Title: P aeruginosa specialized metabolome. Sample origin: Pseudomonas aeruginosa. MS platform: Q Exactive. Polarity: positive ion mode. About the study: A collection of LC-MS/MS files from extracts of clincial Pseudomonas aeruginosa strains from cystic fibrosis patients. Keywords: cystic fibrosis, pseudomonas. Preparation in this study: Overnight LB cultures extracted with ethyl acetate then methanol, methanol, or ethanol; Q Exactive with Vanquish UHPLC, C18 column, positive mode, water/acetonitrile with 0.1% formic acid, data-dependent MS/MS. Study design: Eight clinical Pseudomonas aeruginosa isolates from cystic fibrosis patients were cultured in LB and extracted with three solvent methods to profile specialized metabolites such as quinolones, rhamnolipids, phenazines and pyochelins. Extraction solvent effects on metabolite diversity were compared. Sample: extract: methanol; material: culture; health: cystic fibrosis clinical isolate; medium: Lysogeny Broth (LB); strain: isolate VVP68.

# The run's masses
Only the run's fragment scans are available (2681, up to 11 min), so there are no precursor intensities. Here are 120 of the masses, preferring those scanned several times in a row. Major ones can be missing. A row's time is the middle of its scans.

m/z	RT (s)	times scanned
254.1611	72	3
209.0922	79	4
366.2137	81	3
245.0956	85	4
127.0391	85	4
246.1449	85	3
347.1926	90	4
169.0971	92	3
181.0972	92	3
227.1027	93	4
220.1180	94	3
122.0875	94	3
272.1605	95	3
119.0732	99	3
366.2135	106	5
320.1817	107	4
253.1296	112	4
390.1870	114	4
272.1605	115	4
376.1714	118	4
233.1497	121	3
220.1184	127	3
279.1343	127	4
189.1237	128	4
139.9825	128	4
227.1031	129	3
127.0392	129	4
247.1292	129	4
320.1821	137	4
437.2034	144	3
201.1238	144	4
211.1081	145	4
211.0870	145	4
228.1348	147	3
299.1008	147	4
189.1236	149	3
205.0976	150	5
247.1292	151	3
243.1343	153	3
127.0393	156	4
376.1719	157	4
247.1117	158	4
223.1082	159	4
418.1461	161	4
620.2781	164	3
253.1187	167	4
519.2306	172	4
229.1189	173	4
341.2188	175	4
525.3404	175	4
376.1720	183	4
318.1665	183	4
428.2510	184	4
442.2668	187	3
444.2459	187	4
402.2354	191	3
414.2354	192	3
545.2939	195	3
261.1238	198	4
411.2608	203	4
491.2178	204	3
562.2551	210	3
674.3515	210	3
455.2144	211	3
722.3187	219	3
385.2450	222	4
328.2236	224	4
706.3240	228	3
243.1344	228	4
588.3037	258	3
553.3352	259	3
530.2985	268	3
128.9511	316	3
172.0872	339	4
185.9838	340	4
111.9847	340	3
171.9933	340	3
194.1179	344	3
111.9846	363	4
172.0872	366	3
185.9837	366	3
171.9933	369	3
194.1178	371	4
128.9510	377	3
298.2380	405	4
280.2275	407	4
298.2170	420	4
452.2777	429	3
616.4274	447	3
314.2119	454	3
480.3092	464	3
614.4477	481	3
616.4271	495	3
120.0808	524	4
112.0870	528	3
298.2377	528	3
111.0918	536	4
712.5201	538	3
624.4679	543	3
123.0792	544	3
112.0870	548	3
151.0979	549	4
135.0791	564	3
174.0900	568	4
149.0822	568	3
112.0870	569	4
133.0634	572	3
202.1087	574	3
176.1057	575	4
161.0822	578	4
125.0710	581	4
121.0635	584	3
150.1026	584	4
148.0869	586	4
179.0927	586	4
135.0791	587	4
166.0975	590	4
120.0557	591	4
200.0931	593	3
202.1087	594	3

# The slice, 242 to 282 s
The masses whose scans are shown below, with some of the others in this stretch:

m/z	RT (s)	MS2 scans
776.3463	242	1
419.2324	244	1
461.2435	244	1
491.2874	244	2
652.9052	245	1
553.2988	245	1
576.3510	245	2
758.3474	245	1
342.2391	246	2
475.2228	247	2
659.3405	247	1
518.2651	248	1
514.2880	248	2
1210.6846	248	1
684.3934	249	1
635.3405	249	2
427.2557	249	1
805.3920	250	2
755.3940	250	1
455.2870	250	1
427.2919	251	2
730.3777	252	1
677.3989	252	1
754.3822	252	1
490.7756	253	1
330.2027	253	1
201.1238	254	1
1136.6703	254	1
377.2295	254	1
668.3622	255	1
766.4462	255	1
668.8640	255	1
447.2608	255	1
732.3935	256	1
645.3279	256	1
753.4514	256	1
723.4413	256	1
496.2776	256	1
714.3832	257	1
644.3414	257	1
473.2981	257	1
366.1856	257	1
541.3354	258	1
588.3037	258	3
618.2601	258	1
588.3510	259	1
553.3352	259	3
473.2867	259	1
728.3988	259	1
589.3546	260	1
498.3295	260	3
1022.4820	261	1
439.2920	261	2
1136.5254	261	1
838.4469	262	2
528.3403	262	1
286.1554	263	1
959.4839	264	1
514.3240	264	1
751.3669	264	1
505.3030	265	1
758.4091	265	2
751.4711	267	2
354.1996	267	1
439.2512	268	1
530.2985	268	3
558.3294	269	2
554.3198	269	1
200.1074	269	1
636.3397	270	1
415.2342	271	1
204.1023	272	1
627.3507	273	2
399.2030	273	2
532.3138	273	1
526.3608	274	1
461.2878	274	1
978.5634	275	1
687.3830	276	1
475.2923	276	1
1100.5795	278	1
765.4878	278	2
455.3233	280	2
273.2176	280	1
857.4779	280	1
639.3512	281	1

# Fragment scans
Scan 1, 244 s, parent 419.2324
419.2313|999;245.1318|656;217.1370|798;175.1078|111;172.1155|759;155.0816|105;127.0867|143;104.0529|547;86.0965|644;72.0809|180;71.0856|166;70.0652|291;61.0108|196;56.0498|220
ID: Ion C18H35N4O5S+, likely [M+H]+ of C18H34N4O5S; structure open. Likely class: Polypeptides.
Peak formulas, by exact mass: 56.0498: C3H6N+; 61.0108: C2H5S+; 70.0652: C4H8N+; 71.0856: C5H11+; 72.0809: C4H10N+; 86.0965: C5H12N+; 104.0529: C4H10NS+; 127.0867: C6H11N2O+; 155.0816: C7H11N2O2+; 172.1155: C9H18NS+; 175.1078: C7H15N2O3+; 217.1370: C10H21N2OS+; 245.1318: C11H21N2O2S+ (loss of C7H14N2O3); 419.2313: C18H35N4O5S+ (precursor)
Candidates for C18H34N4O5S [M+H]+, with the chance of each: CSCCC(N)C(=O)NC(CC(C)C)C(=O)NCC(=O)NC(C(=O)O)C(C)C (in silico) (0.07); CCC(C)C(NC(=O)C(N)CCSC)C(=O)NCC(=O)NC(C(=O)O)C(C)C (in silico) (0.05); not listed (0.88)

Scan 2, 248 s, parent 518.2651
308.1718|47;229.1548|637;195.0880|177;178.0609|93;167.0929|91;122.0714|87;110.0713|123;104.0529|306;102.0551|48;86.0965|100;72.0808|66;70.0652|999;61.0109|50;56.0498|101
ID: Ion C22H40N5O7S+, likely [M+H]+ of C22H39N5O7S; structure open.
Peak formulas, by exact mass: 56.0498: C3H6N+; 61.0109: C2H5S+; 70.0652: C4H8N+; 72.0808: C4H10N+; 86.0965: C5H12N+; 102.0551: C4H8NO2+; 104.0529: C4H10NS+; 110.0713: C5H8N3+; 122.0714: C6H8N3+; 167.0929: C7H11N4O+; 178.0609: C8H8N3O2+; 195.0880: C8H11N4O2+; 229.1548: C11H21N2O3+

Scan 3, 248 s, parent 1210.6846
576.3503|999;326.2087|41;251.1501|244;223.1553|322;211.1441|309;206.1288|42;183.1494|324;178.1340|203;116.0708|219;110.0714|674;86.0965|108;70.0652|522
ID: By mass alone: 116.0708 C5H10NO2+, 110.0714 C5H8N3+, 86.0965 C5H12N+, 70.0652 C4H8N+.

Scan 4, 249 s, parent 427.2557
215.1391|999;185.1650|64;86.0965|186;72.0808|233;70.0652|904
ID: Ion C20H35N4O6+, likely [M+H]+ of C20H34N4O6; structure open. Likely class: Polypeptides.
Peak formulas, by exact mass: 70.0652: C4H8N+; 72.0808: C4H10N+; 86.0965: C5H12N+; 185.1650: C10H21N2O+; 215.1391: C10H19N2O3+

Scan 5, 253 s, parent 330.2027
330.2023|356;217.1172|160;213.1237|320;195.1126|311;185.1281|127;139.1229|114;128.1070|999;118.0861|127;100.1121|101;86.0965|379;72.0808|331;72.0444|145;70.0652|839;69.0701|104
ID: Ion C15H28N3O5+, likely [M+H]+ of C15H27N3O5; structure open. Likely class: Carboxylic acids and derivatives.
Peak formulas, by exact mass: 69.0701: C5H9+; 70.0652: C4H8N+; 72.0444: C3H6NO+; 72.0808: C4H10N+; 86.0965: C5H12N+; 100.1121: C6H14N+; 118.0861: C5H12NO2+; 128.1070: C7H14NO+; 139.1229: C8H15N2+ (loss of C7H13NO5); 185.1281: C9H17N2O2+ (loss of C6H11NO3); 195.1126: C10H15N2O2+ (loss of C5H13NO3); 213.1237: C10H17N2O3+ (loss of C5H11NO2); 330.2023: C15H28N3O5+ (precursor)

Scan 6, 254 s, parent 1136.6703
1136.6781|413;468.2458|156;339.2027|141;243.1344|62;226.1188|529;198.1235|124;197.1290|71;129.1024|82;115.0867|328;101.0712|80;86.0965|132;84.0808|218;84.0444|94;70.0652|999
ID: By mass alone: 129.1024 C6H13N2O+, 115.0867 C5H11N2O+, 101.0712 C4H9N2O+, 86.0965 C5H12N+, 84.0808 C5H10N+, 84.0444 C4H6NO+, 70.0652 C4H8N+.

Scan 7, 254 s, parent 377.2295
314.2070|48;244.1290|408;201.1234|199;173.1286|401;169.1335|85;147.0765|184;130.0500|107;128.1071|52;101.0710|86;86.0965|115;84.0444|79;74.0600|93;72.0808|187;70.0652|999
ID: By mass alone: 173.1286 C8H17N2O2+, 169.1335 C9H17N2O+, 147.0765 C5H11N2O3+, 130.0500 C5H8NO3+, 128.1071 C7H14NO+, 101.0710 C4H9N2O+, 86.0965 C5H12N+, 84.0444 C4H6NO+, 74.0600 C3H8NO+, 72.0808 C4H10N+, 70.0652 C4H8N+.

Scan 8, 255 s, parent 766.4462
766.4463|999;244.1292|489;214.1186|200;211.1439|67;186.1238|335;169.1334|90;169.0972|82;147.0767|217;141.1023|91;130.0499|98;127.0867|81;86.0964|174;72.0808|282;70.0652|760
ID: Ion C35H60N9O10+, likely [M+H]+ of C35H59N9O10; structure open. This scan alone may not settle the call.
Peak formulas, by exact mass: 70.0652: C4H8N+; 72.0808: C4H10N+; 86.0964: C5H12N+; 127.0867: C6H11N2O+; 130.0499: C5H8NO3+; 141.1023: C7H13N2O+; 147.0767: C5H11N2O3+; 169.0972: C8H13N2O2+; 169.1334: C9H17N2O+; 186.1238: C8H16N3O2+; 211.1439: C11H19N2O2+; 214.1186: C9H16N3O3+; 244.1292: C10H18N3O4+; 766.4463: C35H60N9O10+ (precursor)

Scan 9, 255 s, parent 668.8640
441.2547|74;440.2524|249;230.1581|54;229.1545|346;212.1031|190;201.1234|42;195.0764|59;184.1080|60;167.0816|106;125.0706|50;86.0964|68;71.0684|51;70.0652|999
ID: By mass alone: 167.0816 C8H11N2O2+, 86.0964 C5H12N+, 70.0652 C4H8N+.

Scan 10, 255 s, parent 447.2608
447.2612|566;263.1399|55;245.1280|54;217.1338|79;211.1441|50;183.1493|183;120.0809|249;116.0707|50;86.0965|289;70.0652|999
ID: Ion C23H35N4O5+, likely [M+H]+ of C23H34N4O5; structure open. Likely class: Polypeptides.
Peak formulas, by exact mass: 70.0652: C4H8N+; 86.0965: C5H12N+; 116.0707: C5H10NO2+; 120.0809: C8H10N+; 183.1493: C10H19N2O+; 211.1441: C11H19N2O2+; 217.1338: C13H17N2O+; 245.1280: C14H17N2O2+; 263.1399: C14H19N2O3+ (loss of C9H16N2O2); 447.2612: C23H35N4O5+ (precursor)
Candidates for C23H34N4O5 [M+H]+, with the chance of each: CC(C)CC(NC(=O)C1CCCN1C(=O)C(N)Cc1ccccc1)C(=O)NC(C)C(=O)O (in silico) (0.15); CCC(C)C(NC(=O)C1CCCN1C(=O)C(N)Cc1ccccc1)C(=O)NC(C)C(=O)O (in silico) (0.05); not listed (0.80)

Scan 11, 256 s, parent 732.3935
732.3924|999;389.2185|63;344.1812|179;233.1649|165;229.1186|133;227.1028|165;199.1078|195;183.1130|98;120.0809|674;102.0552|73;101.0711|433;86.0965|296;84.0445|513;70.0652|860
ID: The ion is C35H54N7O10+. Likely class: Carboxylic acids and derivatives.
Peak formulas, by exact mass: 70.0652: C4H8N+; 84.0445: C4H6NO+; 86.0965: C5H12N+; 101.0711: C4H9N2O+; 102.0552: C4H8NO2+; 120.0809: C8H10N+; 183.1130: C9H15N2O2+; 199.1078: C9H15N2O3+; 227.1028: C10H15N2O4+; 229.1186: C10H17N2O4+; 233.1649: C14H21N2O+; 344.1812: C15H26N3O6+; 732.3924: C35H54N7O10+ (precursor)

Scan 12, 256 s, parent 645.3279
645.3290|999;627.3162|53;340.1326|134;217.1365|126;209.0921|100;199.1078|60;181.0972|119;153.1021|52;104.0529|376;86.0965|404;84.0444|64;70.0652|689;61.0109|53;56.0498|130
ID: By mass alone: 153.1021 C8H13N2O+, 86.0965 C5H12N+, 84.0444 C4H6NO+, 70.0652 C4H8N+, 56.0498 C3H6N+.

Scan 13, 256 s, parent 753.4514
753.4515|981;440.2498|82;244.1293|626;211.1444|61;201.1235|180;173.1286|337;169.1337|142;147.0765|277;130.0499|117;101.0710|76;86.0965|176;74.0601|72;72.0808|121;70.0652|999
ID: By mass alone: 173.1286 C8H17N2O2+, 169.1337 C9H17N2O+, 147.0765 C5H11N2O3+, 130.0499 C5H8NO3+, 101.0710 C4H9N2O+, 86.0965 C5H12N+, 74.0601 C3H8NO+, 72.0808 C4H10N+, 70.0652 C4H8N+. Candidate ion formulas, none certain: C37H66N2NaO12+ 0.14.

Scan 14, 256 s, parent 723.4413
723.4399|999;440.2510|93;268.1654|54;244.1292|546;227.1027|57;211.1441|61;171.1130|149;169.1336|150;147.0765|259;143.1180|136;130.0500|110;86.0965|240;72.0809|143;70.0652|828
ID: By mass alone: 171.1130 C8H15N2O2+, 169.1336 C9H17N2O+, 147.0765 C5H11N2O3+, 143.1180 C7H15N2O+, 130.0500 C5H8NO3+, 86.0965 C5H12N+, 72.0809 C4H10N+, 70.0652 C4H8N+.

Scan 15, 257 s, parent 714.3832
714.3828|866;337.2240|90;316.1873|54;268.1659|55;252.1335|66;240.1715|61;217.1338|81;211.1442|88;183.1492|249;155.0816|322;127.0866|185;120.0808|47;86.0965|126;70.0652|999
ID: The ion is C35H52N7O9+. This ion alone may not settle the call.
Peak formulas, by exact mass: 70.0652: C4H8N+; 86.0965: C5H12N+; 120.0808: C8H10N+; 127.0866: C6H11N2O+; 155.0816: C7H11N2O2+; 183.1492: C10H19N2O+; 211.1442: C11H19N2O2+; 217.1338: C13H17N2O+; 240.1715: C12H22N3O2+; 252.1335: C12H18N3O3+; 268.1659: C13H22N3O3+; 337.2240: C17H29N4O3+; 714.3828: C35H52N7O9+ (precursor)

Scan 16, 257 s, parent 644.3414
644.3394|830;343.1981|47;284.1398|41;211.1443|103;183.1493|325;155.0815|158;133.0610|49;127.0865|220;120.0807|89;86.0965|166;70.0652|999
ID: Tentative composition C31H46N7O8+. Likely class: Polypeptides.
Peak formulas, by exact mass: 70.0652: C4H8N+; 86.0965: C5H12N+; 120.0807: C8H10N+; 127.0865: C6H11N2O+; 133.0610: C4H9N2O3+; 155.0815: C7H11N2O2+; 183.1493: C10H19N2O+; 211.1443: C11H19N2O2+; 284.1398: C16H18N3O2+; 343.1981: C15H27N4O5+; 644.3394: C31H46N7O8+ (precursor)

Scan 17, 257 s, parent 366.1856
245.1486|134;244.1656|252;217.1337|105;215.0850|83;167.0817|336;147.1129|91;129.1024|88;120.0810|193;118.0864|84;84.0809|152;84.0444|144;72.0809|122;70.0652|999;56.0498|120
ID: By mass alone: 167.0817 C8H11N2O2+, 147.1129 C6H15N2O2+, 129.1024 C6H13N2O+, 120.0810 C8H10N+, 118.0864 C5H12NO2+, 84.0809 C5H10N+, 84.0444 C4H6NO+, 72.0809 C4H10N+, 70.0652 C4H8N+, 56.0498 C3H6N+. Candidate ion formulas, none certain: C18H28N3O3S+ 0.37.

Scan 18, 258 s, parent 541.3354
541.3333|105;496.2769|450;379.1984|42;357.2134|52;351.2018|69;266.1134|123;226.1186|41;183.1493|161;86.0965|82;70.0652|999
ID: Tentative composition C25H45N6O7+.
Peak formulas, by exact mass: 70.0652: C4H8N+; 86.0965: C5H12N+; 183.1493: C10H19N2O+; 226.1186: C10H16N3O3+; 266.1134: C12H16N3O4+; 351.2018: C17H27N4O4+ (loss of C8H18N2O3); 357.2134: C16H29N4O5+ (loss of C9H16N2O2); 379.1984: C18H27N4O5+ (loss of C7H18N2O2); 496.2769: C23H38N5O7+ (loss of C2H7N); 541.3333: C25H45N6O7+ (precursor)

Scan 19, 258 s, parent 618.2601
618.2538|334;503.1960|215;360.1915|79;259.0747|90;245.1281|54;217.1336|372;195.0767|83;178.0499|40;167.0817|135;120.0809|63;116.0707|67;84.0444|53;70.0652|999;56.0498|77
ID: Ion C29H40N5O8S+, likely [M+H]+ of C29H39N5O8S; structure open.
Peak formulas, by exact mass: 56.0498: C3H6N+; 70.0652: C4H8N+; 84.0444: C4H6NO+; 116.0707: C5H10NO2+; 120.0809: C8H10N+; 167.0817: C8H11N2O2+; 178.0499: C9H8NO3+; 195.0767: C9H11N2O3+; 217.1336: C13H17N2O+; 245.1281: C14H17N2O2+; 503.1960: C24H31N4O6S+ (loss of C5H9NO2); 618.2538: C29H40N5O8S+ (precursor)

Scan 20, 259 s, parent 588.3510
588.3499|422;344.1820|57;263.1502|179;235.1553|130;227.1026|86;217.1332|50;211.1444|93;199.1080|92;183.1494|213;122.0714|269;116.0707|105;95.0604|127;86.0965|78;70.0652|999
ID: Ion C29H46N7O6+, likely [M+H]+ of C29H45N7O6; structure open.
Peak formulas, by exact mass: 70.0652: C4H8N+; 86.0965: C5H12N+; 95.0604: C5H7N2+; 116.0707: C5H10NO2+; 122.0714: C6H8N3+; 183.1494: C10H19N2O+; 199.1080: C9H15N2O3+; 211.1444: C11H19N2O2+; 217.1332: C13H17N2O+; 227.1026: C10H15N2O4+; 235.1553: C12H19N4O+; 263.1502: C13H19N4O2+; 588.3499: C29H46N7O6+ (precursor)

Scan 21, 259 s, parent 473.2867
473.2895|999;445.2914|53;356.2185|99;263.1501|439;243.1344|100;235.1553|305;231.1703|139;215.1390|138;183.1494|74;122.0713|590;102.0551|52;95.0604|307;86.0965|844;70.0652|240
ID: By mass alone: 122.0713 C6H8N3+, 102.0551 C4H8NO2+, 95.0604 C5H7N2+, 86.0965 C5H12N+, 70.0652 C4H8N+.

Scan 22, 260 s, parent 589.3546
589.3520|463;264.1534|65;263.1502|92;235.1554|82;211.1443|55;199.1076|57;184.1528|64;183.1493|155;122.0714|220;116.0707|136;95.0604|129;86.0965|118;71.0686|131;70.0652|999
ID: Tentative composition C29H46N7O6+. The selected precursor is its M+1 isotope peak.

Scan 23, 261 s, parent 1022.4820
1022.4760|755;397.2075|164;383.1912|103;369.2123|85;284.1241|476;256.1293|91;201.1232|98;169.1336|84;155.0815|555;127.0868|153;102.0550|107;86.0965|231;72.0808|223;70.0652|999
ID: By mass alone: 169.1336 C9H17N2O+, 155.0815 C7H11N2O2+, 127.0868 C6H11N2O+, 102.0550 C4H8NO2+, 86.0965 C5H12N+, 72.0808 C4H10N+, 70.0652 C4H8N+.

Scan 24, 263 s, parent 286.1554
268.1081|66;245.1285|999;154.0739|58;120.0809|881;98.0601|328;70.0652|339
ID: Tentative composition C16H20N3O2+.
Peak formulas, by exact mass: 70.0652: C4H8N+; 98.0601: C5H8NO+ (loss of C11H12N2O); 120.0809: C8H10N+ (loss of C8H10N2O2); 245.1285: C14H17N2O2+ (loss of C2H3N)

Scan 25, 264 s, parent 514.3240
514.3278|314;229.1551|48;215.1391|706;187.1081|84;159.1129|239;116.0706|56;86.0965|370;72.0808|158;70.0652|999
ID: The ion is C24H44N5O7+. Likely class: Polypeptides.
Peak formulas, by exact mass: 70.0652: C4H8N+; 72.0808: C4H10N+; 86.0965: C5H12N+; 116.0706: C5H10NO2+; 159.1129: C7H15N2O2+; 187.1081: C8H15N2O3+; 215.1391: C10H19N2O3+; 229.1551: C11H21N2O3+; 514.3278: C24H44N5O7+ (precursor)

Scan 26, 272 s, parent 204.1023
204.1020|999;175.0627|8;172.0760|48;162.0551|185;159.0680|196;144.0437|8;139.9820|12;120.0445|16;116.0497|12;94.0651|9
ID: Ion C12H14NO2+, likely [M+H]+ of C12H13NO2; structure open.
Peak formulas, by exact mass: 94.0651: C6H8N+ (loss of C6H6O2); 116.0497: C8H6N+ (loss of C4H8O2); 120.0445: C7H6NO+ (loss of C5H8O); 144.0437: C9H6NO+ (loss of C3H8O); 159.0680: C10H9NO+•; 162.0551: C9H8NO2+ (loss of C3H6); 172.0760: C11H10NO+ (loss of CH4O); 204.1020: C12H14NO2+ (precursor)

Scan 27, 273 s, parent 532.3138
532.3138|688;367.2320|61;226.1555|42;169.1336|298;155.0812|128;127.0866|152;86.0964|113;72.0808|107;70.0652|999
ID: Ion C27H42N5O6+, likely [M+H]+ of C27H41N5O6; structure open. Likely class: Polypeptides.
Peak formulas, by exact mass: 70.0652: C4H8N+; 72.0808: C4H10N+; 86.0964: C5H12N+; 127.0866: C6H11N2O+; 155.0812: C7H11N2O2+; 169.1336: C9H17N2O+; 226.1555: C11H20N3O2+; 532.3138: C27H42N5O6+ (precursor)

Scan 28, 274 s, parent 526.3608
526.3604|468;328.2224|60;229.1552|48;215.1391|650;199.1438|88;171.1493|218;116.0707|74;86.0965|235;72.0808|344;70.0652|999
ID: Ion C26H48N5O6+, likely [M+H]+ of C26H47N5O6; structure open. Likely class: Polypeptides.
Peak formulas, by exact mass: 70.0652: C4H8N+; 72.0808: C4H10N+; 86.0965: C5H12N+; 116.0707: C5H10NO2+; 171.1493: C9H19N2O+; 199.1438: C10H19N2O2+; 215.1391: C10H19N2O3+; 229.1552: C11H21N2O3+; 328.2224: C16H30N3O4+ (loss of C10H18N2O2); 526.3604: C26H48N5O6+ (precursor)

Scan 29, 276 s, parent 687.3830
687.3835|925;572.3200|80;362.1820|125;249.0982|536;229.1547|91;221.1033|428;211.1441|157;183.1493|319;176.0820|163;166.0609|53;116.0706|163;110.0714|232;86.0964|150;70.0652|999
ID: Ion C33H51N8O8+, likely [M+H]+ of C33H50N8O8; structure open. Likely class: Polypeptides.
Peak formulas, by exact mass: 70.0652: C4H8N+; 86.0964: C5H12N+; 110.0714: C5H8N3+; 116.0706: C5H10NO2+; 166.0609: C7H8N3O2+; 176.0820: C9H10N3O+; 183.1493: C10H19N2O+; 211.1441: C11H19N2O2+; 221.1033: C10H13N4O2+; 229.1547: C11H21N2O3+; 249.0982: C11H13N4O3+; 687.3835: C33H51N8O8+ (precursor)

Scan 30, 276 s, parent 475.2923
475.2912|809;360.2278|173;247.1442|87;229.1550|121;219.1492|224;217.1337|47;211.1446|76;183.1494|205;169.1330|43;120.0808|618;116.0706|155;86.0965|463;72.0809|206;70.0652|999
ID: Ion C25H39N4O5+, likely [M+H]+ of C25H38N4O5; structure open. Likely class: Polypeptides.
Peak formulas, by exact mass: 70.0652: C4H8N+; 72.0809: C4H10N+; 86.0965: C5H12N+; 116.0706: C5H10NO2+; 120.0808: C8H10N+; 169.1330: C9H17N2O+; 183.1494: C10H19N2O+; 211.1446: C11H19N2O2+; 217.1337: C13H17N2O+; 219.1492: C13H19N2O+; 229.1550: C11H21N2O3+; 247.1442: C14H19N2O2+; 360.2278: C20H30N3O3+ (loss of C5H9NO2); 475.2912: C25H39N4O5+ (precursor)
Candidates for C25H38N4O5 [M+H]+, with the chance of each: CCC(C)C(NC(=O)C1CCCN1C(=O)C(Cc1ccccc1)NC(=O)C(N)C(C)C)C(=O)O (in silico) (0.13); CC(C)CC(NC(=O)C1CCCN1C(=O)C(Cc1ccccc1)NC(=O)C(N)C(C)C)C(=O)O (in silico) (0.05); not listed (0.82)

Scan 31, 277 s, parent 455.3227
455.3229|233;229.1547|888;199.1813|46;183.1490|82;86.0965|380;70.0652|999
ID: The ion is C23H43N4O5+. Likely class: Polypeptides.
Peak formulas, by exact mass: 70.0652: C4H8N+; 86.0965: C5H12N+; 183.1490: C10H19N2O+; 199.1813: C11H23N2O+; 229.1547: C11H21N2O3+; 455.3229: C23H43N4O5+ (precursor)

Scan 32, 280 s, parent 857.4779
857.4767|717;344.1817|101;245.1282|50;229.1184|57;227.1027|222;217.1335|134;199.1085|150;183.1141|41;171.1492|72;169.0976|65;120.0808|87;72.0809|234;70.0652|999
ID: The ion is C42H65N8O11+. Likely class: Carboxylic acids and derivatives.
Peak formulas, by exact mass: 70.0652: C4H8N+; 72.0809: C4H10N+; 120.0808: C8H10N+; 169.0976: C8H13N2O2+; 171.1492: C9H19N2O+; 199.1085: C9H15N2O3+; 217.1335: C13H17N2O+; 227.1027: C10H15N2O4+; 229.1184: C10H17N2O4+; 245.1282: C14H17N2O2+; 857.4767: C42H65N8O11+ (precursor)

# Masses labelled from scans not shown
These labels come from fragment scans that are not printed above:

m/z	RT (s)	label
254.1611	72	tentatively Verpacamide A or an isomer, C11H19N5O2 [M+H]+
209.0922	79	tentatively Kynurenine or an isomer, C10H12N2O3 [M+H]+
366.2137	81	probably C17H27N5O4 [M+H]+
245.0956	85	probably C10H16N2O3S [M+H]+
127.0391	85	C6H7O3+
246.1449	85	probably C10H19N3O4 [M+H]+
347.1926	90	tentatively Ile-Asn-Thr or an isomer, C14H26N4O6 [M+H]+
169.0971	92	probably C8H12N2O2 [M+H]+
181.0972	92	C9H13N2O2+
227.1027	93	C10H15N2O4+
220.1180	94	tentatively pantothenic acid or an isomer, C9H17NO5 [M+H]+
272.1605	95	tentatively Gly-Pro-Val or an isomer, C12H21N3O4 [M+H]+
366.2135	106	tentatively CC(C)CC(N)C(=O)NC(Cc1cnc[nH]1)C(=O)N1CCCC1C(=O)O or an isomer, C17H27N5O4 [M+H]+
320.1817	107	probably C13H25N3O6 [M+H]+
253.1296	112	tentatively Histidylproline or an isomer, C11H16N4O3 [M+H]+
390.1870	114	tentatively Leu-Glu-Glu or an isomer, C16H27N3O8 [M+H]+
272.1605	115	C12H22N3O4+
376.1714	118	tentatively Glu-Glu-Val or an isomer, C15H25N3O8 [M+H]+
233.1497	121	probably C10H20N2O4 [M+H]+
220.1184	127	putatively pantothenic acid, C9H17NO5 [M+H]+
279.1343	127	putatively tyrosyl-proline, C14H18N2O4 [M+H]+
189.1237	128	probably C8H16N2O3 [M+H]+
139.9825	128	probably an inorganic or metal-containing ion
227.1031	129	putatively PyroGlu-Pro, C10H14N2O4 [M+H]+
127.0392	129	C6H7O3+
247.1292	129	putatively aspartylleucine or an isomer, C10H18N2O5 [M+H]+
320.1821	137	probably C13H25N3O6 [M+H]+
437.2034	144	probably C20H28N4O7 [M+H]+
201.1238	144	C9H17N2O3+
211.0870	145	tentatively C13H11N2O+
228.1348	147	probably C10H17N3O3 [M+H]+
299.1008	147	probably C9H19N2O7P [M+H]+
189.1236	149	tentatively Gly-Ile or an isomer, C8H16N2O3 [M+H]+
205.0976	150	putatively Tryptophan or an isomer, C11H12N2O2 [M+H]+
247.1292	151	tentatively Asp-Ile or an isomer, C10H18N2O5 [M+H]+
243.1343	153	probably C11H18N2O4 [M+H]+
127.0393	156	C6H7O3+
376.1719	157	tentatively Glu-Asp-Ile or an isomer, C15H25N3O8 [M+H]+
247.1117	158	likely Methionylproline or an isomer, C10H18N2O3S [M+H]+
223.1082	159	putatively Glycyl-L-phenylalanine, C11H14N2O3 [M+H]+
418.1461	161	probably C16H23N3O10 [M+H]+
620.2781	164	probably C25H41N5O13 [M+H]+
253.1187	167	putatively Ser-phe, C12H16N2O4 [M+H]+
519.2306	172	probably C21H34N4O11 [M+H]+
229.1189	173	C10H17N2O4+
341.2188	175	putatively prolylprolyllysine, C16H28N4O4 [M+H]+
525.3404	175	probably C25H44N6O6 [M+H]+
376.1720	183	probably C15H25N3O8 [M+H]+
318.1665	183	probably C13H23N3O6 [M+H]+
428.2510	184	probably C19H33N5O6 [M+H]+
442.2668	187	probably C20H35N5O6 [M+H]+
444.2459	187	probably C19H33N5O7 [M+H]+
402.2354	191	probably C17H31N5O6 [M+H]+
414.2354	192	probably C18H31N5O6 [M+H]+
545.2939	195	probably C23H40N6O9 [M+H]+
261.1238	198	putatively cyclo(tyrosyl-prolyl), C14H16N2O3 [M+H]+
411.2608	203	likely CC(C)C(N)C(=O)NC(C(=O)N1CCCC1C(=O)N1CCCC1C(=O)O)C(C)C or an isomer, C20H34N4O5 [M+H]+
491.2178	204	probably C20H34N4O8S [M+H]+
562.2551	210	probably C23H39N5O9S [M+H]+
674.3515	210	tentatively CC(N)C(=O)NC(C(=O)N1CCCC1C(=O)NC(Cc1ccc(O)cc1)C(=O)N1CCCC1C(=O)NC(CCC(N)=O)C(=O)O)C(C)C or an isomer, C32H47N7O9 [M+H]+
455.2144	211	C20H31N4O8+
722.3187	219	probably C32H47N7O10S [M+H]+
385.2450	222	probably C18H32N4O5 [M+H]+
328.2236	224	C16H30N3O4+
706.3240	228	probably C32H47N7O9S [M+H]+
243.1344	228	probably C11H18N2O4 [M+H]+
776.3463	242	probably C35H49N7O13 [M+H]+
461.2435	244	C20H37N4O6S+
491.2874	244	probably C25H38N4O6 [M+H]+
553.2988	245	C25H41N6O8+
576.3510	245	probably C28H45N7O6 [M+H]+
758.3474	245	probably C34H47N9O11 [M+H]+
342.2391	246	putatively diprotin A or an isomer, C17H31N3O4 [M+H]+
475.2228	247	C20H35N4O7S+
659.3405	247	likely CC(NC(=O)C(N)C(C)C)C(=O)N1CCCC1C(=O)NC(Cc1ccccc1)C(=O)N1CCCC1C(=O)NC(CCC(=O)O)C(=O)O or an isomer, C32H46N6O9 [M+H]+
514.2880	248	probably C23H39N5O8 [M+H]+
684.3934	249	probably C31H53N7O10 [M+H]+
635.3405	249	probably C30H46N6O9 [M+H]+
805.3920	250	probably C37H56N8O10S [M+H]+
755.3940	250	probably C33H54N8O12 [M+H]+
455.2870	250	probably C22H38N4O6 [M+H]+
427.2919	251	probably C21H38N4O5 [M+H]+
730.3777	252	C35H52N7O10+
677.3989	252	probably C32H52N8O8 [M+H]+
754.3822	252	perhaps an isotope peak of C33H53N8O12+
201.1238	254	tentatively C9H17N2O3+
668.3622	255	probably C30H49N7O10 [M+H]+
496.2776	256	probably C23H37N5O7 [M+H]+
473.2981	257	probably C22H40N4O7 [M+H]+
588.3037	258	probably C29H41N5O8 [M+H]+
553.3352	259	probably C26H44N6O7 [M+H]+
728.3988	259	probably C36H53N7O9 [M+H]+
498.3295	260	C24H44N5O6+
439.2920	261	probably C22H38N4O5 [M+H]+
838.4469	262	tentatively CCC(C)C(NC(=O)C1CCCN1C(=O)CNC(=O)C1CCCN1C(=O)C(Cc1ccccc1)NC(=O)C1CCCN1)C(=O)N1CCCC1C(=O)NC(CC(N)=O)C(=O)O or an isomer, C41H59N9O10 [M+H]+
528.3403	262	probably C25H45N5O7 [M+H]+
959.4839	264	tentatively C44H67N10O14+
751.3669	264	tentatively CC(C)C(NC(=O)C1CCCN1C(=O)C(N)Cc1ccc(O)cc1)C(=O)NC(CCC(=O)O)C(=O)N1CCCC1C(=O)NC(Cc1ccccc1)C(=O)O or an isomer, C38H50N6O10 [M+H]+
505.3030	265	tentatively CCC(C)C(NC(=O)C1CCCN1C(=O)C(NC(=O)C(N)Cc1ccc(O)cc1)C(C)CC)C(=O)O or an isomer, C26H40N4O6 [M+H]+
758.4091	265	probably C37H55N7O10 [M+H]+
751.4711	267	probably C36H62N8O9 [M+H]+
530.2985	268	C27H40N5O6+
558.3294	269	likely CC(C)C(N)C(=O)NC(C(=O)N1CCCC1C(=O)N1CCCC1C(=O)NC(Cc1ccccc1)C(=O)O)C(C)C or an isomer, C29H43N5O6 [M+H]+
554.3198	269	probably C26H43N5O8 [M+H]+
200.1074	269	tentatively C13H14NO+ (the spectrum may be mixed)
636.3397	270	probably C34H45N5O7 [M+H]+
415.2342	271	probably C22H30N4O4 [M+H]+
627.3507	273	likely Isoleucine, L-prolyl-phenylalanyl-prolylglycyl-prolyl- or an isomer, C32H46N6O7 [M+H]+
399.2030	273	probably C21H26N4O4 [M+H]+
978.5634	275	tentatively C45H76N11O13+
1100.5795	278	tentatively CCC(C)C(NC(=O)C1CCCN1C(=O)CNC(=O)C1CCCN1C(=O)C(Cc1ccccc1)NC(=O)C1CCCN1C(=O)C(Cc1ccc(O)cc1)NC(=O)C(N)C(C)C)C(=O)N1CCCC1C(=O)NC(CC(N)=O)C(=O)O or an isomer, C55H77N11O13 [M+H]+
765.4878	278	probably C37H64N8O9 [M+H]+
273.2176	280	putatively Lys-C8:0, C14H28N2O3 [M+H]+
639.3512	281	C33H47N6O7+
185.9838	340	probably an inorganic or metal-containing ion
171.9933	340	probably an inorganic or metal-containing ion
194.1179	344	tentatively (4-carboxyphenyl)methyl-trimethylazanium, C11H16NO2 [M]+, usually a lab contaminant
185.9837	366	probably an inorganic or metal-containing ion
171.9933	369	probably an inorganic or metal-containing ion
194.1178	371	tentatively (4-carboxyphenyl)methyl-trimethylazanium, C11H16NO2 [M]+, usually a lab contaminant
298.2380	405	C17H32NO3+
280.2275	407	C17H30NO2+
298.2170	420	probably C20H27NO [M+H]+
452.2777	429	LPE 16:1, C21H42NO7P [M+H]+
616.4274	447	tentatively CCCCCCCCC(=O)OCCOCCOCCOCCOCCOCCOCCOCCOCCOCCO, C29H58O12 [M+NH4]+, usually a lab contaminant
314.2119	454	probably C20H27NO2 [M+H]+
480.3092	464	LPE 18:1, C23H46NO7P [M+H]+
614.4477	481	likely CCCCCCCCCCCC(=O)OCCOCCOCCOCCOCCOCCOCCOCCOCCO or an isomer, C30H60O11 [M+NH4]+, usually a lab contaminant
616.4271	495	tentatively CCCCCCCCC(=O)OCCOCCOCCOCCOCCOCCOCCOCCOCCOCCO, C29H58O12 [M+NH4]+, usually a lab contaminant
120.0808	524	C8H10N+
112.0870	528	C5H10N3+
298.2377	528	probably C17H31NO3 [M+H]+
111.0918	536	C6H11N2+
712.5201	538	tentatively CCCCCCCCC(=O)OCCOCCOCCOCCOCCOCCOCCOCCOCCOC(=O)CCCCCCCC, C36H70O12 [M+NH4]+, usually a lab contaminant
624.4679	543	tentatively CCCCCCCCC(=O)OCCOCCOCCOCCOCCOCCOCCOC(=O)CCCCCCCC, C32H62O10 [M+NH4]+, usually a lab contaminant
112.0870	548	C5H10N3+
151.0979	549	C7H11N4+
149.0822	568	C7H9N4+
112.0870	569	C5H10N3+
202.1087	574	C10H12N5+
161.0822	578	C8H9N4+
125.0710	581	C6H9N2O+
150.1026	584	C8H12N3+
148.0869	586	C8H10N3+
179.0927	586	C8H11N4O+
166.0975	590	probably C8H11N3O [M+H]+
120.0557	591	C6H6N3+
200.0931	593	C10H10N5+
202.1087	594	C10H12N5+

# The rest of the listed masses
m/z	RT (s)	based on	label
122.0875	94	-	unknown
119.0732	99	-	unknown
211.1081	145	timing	probably [M+H-NH3]+ of the molecule that gives 228.1348 (C10H17N3O3)
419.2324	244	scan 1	probably C18H34N4O5S [M+H]+
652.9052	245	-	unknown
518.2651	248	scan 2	probably C22H39N5O7S [M+H]+
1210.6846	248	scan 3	unknown
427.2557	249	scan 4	probably C20H34N4O6 [M+H]+
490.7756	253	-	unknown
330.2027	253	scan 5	probably C15H27N3O5 [M+H]+
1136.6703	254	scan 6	unknown
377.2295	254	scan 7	unknown
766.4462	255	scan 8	probably C35H59N9O10 [M+H]+
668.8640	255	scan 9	unknown
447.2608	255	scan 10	probably C23H34N4O5 [M+H]+
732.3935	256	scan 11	C35H54N7O10+
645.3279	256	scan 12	unknown
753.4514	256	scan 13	unknown
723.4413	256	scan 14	unknown
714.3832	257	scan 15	probably C35H52N7O9+
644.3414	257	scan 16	tentatively C31H46N7O8+
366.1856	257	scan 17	unknown
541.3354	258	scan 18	tentatively C25H45N6O7+
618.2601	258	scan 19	probably C29H39N5O8S [M+H]+
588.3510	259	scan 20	probably C29H45N7O6 [M+H]+
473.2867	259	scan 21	unknown
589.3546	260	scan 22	perhaps an isotope peak of C29H46N7O6+
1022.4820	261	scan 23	unknown
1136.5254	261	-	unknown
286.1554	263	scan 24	tentatively C16H20N3O2+
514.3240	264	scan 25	C24H44N5O7+
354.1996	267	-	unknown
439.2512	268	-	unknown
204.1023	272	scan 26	probably C12H13NO2 [M+H]+
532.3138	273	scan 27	probably C27H41N5O6 [M+H]+
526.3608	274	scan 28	probably C26H47N5O6 [M+H]+
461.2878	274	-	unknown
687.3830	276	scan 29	probably C33H50N8O8 [M+H]+
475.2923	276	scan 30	probably C25H38N4O5 [M+H]+
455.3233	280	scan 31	C23H43N4O5+
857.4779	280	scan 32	C42H65N8O11+
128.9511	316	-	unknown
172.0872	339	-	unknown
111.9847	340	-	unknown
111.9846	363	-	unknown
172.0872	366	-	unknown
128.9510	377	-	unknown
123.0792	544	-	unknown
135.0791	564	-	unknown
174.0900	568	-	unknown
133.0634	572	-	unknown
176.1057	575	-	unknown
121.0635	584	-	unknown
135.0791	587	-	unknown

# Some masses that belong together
- At 147 s, 2 masses probably come from one molecule, C10H17N3O3: 228.1348 [M+H]+ and 211.1081 [M+H-NH3]+.